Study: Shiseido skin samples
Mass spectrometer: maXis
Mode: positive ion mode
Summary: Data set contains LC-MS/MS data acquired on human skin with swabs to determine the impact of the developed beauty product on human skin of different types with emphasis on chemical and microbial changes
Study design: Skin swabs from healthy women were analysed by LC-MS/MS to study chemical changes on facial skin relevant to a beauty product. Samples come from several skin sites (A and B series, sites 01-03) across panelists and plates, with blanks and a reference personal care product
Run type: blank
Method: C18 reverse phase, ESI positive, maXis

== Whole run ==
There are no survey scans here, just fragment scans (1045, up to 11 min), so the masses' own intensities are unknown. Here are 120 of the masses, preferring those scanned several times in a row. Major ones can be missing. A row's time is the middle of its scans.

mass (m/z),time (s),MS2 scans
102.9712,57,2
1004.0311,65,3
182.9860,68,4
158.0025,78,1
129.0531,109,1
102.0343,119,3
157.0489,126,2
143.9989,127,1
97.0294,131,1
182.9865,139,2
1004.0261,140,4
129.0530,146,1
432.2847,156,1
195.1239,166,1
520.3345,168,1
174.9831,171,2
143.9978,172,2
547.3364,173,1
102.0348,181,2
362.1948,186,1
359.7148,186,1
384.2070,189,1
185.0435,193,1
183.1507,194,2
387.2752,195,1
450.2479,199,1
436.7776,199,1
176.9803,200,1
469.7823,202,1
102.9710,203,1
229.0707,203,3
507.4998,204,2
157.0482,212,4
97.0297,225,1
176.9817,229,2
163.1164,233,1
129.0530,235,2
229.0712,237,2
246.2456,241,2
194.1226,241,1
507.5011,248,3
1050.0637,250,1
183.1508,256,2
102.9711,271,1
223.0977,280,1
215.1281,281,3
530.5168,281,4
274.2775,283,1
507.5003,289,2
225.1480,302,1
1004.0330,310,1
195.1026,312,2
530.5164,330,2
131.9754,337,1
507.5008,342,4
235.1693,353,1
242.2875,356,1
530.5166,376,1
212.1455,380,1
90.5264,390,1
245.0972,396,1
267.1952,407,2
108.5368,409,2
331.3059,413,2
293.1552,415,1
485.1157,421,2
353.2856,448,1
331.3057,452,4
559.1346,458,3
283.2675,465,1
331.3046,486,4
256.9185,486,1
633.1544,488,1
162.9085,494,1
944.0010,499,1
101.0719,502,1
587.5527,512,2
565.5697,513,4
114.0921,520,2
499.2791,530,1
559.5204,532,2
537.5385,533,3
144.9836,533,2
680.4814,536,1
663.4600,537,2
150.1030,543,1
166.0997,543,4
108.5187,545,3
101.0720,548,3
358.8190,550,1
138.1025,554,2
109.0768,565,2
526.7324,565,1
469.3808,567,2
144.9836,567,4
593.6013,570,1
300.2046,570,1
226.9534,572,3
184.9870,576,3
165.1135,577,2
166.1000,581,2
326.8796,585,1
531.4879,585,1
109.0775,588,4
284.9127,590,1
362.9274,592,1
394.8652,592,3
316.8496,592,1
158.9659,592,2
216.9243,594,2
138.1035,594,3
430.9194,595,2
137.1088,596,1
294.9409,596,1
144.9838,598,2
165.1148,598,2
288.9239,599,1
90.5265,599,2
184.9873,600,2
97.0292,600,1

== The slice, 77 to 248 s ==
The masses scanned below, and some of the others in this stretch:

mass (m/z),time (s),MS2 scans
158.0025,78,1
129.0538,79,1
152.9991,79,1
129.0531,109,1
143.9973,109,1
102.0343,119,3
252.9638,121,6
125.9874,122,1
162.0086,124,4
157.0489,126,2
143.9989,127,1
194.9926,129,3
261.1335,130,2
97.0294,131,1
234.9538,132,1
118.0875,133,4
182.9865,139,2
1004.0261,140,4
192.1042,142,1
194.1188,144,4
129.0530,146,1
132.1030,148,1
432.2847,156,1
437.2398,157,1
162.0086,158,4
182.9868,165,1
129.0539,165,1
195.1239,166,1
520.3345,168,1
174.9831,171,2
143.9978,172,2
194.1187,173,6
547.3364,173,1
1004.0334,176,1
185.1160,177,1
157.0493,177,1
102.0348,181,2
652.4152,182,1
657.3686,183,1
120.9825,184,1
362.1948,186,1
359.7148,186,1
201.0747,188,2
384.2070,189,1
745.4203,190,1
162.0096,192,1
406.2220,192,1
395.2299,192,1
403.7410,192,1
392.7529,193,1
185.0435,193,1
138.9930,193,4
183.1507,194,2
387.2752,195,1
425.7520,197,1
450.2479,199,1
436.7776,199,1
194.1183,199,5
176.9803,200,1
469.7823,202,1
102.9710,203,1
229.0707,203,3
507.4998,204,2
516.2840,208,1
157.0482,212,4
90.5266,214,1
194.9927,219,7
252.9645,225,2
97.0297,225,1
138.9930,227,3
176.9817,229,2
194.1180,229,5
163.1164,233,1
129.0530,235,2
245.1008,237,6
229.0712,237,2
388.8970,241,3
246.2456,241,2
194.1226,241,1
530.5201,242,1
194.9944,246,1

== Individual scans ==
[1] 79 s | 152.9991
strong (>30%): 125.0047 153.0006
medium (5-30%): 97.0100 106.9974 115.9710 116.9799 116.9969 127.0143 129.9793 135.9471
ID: Precursor loses CO to 125.0047. Formula candidates: C7H5O2S+ 0.16. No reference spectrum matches.

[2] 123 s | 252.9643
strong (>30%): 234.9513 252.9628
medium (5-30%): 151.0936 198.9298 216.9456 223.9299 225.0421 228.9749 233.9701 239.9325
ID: Likely inorganic or metal-containing ion.

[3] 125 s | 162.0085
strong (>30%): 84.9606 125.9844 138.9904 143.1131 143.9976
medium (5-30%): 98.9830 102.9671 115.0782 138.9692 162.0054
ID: Likely inorganic or metal-containing ion.

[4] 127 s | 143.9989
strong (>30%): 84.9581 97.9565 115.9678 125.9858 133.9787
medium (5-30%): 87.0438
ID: Likely inorganic or metal-containing ion.

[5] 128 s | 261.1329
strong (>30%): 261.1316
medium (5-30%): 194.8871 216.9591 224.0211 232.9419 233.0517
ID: Ion formula probably C10H22NaO6+. This ion alone may not settle the call.

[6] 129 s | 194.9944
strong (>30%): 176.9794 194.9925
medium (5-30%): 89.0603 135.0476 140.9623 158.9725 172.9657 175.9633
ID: Likely inorganic or metal-containing ion.

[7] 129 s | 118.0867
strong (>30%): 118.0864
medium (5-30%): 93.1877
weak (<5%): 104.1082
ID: Ion formula probably C5H12NO2+. This scan alone may not settle the call.

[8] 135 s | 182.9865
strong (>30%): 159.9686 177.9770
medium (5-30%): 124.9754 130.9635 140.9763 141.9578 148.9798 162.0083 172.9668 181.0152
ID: Likely inorganic or metal-containing ion.

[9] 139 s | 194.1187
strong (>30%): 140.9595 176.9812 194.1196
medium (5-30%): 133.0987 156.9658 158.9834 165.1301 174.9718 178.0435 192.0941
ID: Likely inorganic or metal-containing ion. This scan alone may not settle the call.

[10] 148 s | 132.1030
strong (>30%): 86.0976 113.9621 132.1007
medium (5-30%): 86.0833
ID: Ion formula probably C6H14NO2+.

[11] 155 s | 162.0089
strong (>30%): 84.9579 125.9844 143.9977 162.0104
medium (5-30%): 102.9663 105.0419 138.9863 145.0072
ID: Likely inorganic or metal-containing ion.

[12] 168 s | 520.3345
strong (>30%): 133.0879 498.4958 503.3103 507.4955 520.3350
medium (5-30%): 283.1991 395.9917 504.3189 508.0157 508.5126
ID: Ion formula probably C22H50NO12+. This scan alone may not settle the call. Some main peaks are unassigned, so the spectrum may be mixed.

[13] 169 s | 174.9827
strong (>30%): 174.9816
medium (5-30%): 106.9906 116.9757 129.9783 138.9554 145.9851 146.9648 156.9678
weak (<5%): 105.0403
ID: Likely inorganic or metal-containing ion. This scan alone may not settle the call.

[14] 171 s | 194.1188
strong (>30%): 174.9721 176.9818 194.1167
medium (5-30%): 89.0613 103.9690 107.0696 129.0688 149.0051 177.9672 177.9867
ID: Ion formula probably C11H16NO2+. This scan alone may not settle the call. Some main peaks are unassigned, so the spectrum may be mixed.

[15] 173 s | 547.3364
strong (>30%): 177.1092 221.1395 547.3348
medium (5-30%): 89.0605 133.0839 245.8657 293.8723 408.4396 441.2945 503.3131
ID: Composition C24H51O13+; not identified further. This scan alone may not settle the call. Some main peaks are unassigned, so the spectrum may be mixed.

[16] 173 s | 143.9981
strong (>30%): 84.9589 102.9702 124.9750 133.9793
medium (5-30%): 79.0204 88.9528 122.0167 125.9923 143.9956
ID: Likely inorganic or metal-containing ion. This scan alone may not settle the call.

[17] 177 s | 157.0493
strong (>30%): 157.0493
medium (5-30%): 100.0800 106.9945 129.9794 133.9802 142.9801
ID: Ion formula probably C7H9O4+. This ion alone may not settle the call.

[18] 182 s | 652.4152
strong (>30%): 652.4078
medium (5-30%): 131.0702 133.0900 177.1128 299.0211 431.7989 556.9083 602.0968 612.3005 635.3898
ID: Ion formula probably C28H62NO15+.

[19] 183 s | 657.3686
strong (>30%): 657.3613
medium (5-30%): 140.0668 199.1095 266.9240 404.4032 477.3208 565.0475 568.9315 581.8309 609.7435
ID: Ion formula probably C28H58NaO15+. This ion alone may not settle the call.

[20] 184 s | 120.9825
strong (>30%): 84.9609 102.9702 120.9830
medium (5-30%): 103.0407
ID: Likely inorganic or metal-containing ion.

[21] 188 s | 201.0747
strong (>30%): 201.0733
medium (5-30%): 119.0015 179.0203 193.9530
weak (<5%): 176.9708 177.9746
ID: Likely inorganic or metal-containing ion. This scan alone may not settle the call.

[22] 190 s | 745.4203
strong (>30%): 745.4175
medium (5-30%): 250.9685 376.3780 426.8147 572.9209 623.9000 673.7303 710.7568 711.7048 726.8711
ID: Ion formula probably C32H66NaO17+. This ion alone may not settle the call.

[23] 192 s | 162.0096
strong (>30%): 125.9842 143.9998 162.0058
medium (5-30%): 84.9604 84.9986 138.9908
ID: Likely metal adduct ion.

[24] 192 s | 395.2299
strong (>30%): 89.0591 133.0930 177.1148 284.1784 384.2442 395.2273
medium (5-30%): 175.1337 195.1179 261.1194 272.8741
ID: Formula: undetermined. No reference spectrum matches.

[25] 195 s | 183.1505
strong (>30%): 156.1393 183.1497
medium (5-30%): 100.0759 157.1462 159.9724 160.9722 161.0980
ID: C10H19N2O+; most likely C10H18N2O as [M+H]+. No structure assigned. This scan alone may not settle the call.
Peaks: 183.1497 = C10H19N2O+ (precursor) | 156.1393 = C9H18NO+ | 100.0759 = C5H10NO+

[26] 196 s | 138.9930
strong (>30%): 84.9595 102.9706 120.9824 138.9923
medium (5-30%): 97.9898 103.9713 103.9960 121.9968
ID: Reads as calcium adduct ion (CaCH7O5+).

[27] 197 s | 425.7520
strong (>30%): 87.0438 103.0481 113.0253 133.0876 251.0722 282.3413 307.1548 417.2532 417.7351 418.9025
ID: Formula: undetermined. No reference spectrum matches.

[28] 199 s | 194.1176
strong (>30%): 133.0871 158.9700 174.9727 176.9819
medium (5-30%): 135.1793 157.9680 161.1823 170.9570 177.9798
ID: Likely inorganic or metal-containing ion.

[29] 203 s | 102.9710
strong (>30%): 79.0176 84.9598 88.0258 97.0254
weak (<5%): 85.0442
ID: Likely inorganic or metal-containing ion. This scan alone may not settle the call.

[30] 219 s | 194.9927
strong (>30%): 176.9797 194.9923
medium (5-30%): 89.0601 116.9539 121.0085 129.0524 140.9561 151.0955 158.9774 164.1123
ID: Ion formula probably C6H4NaO6+. This scan alone may not settle the call.

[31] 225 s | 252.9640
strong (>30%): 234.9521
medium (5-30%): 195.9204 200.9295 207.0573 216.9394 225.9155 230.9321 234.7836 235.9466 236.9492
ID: Likely inorganic or metal-containing ion.

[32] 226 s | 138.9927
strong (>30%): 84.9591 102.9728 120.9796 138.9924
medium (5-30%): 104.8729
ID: Reads as calcium adduct ion (CaCH7O5+).

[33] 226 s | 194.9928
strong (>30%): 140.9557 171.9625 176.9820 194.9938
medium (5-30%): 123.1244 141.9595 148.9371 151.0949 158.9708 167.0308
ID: Likely inorganic or metal-containing ion. This scan alone may not settle the call.

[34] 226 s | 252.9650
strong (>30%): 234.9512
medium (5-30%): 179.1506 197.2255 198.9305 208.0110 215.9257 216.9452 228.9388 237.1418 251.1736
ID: Likely inorganic or metal-containing ion. This scan alone may not settle the call.

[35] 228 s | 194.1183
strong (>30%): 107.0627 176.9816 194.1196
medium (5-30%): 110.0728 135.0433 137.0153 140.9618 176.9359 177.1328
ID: Ion formula probably C11H16NO2+. This scan alone may not settle the call. Some main peaks are unassigned, so the spectrum may be mixed.

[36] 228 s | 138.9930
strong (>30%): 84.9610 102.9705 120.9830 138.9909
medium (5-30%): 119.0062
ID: Reads as calcium adduct ion (CaCH7O5+).

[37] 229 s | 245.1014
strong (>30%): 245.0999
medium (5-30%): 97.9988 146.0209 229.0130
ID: Ion formula probably C10H14N4NaO2+.
Peaks: 245.0999 = C10H14N4NaO2+ (precursor) | 146.0209 = C6H5NNaO2+
Chance of each structure for C10H14N4O2 [M+Na]+: Morinamide, O=C(NCN1CCOCC1)c1cnccn1 (0.14) | other (0.86)

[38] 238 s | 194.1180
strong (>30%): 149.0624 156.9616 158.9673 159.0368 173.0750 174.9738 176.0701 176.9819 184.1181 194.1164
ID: Ion formula probably C11H16NO2+. This scan alone may not settle the call. Some main peaks are unassigned, so the spectrum may be mixed.

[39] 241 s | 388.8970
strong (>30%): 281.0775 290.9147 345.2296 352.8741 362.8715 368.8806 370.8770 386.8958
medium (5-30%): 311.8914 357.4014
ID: Precursor loses 2 H2O to 352.8741. Formula: undetermined. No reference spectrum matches.

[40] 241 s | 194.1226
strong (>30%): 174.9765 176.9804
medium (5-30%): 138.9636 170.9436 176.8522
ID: Likely inorganic or metal-containing ion. This scan alone may not settle the call.

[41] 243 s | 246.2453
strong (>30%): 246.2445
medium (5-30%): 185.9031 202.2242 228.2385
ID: Ion formula probably C14H32NO2+. This scan alone may not settle the call.

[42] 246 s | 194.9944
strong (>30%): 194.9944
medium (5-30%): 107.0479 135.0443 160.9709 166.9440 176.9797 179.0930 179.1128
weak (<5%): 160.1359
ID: Likely inorganic or metal-containing ion. This scan alone may not settle the call.

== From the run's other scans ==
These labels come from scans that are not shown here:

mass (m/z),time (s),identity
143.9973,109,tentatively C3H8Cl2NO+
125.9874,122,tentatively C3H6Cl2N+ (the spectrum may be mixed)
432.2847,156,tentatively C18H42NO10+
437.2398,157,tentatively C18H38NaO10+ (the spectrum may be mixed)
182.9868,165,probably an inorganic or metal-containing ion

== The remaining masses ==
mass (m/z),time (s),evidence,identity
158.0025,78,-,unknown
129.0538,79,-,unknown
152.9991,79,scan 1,unknown
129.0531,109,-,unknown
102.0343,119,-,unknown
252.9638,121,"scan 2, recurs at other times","probably an inorganic or metal-containing ion (perhaps background, or a peak's tail)"
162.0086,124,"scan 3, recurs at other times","probably an inorganic or metal-containing ion (perhaps background, or a peak's tail)"
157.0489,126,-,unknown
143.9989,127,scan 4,probably an inorganic or metal-containing ion
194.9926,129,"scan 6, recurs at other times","probably an inorganic or metal-containing ion (perhaps background, or a peak's tail)"
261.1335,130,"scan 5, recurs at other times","tentatively C10H22NaO6+ (perhaps background, or a peak's tail)"
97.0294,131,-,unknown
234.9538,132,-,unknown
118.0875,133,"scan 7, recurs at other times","tentatively C5H12NO2+ (perhaps background, or a peak's tail)"
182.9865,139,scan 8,probably an inorganic or metal-containing ion
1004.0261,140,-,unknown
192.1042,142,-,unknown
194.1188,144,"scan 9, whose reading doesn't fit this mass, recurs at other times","unknown (perhaps background, or a peak's tail)"
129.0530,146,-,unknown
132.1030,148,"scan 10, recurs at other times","tentatively C6H14NO2+ (perhaps background, or a peak's tail)"
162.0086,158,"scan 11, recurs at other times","probably an inorganic or metal-containing ion (perhaps background, or a peak's tail)"
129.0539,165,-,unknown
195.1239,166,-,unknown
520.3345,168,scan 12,tentatively C22H50NO12+ (the spectrum may be mixed)
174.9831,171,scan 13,probably an inorganic or metal-containing ion
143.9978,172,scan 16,probably an inorganic or metal-containing ion
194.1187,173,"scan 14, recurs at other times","tentatively C11H16NO2+ (the spectrum may be mixed) (perhaps background, or a peak's tail)"
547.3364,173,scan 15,probably C24H51O13+ (the spectrum may be mixed)
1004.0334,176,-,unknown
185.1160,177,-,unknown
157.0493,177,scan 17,tentatively C7H9O4+
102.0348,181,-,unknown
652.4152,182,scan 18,tentatively C28H62NO15+
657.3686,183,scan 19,tentatively C28H58NaO15+
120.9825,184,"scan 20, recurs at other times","probably an inorganic or metal-containing ion (perhaps background, or a peak's tail)"
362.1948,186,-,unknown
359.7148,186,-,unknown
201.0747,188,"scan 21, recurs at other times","probably an inorganic or metal-containing ion (perhaps background, or a peak's tail)"
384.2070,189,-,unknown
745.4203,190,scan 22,tentatively C32H66NaO17+
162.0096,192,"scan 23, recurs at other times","probably a metal adduct ion (perhaps background, or a peak's tail)"
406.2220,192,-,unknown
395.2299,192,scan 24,unknown
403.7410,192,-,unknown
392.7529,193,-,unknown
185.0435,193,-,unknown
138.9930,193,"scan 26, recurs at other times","probably a calcium adduct ion (perhaps background, or a peak's tail)"
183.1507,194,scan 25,probably C10H18N2O [M+H]+
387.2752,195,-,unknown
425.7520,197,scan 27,unknown
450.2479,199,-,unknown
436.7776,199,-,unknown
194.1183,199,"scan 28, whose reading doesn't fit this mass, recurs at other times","unknown (perhaps background, or a peak's tail)"
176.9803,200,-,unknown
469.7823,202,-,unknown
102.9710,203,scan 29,probably an inorganic or metal-containing ion
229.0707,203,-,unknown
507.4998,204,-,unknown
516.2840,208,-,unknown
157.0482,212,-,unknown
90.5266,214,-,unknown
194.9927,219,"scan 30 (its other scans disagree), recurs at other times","tentatively C6H4NaO6+ (perhaps background, or a peak's tail)"
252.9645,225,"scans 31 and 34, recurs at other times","probably an inorganic or metal-containing ion (perhaps background, or a peak's tail)"
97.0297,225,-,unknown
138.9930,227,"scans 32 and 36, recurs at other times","probably a calcium adduct ion (perhaps background, or a peak's tail)"
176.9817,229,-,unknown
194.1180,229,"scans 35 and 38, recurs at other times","tentatively C11H16NO2+ (the spectrum may be mixed) (perhaps background, or a peak's tail)"
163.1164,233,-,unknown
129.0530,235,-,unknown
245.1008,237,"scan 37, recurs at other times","tentatively C10H14N4NaO2+ (perhaps background, or a peak's tail)"
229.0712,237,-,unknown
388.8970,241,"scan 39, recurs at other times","unknown (perhaps background, or a peak's tail)"
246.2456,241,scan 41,tentatively C14H32NO2+
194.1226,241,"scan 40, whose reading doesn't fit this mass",unknown
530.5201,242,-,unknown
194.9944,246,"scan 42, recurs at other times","probably an inorganic or metal-containing ion (perhaps background, or a peak's tail)"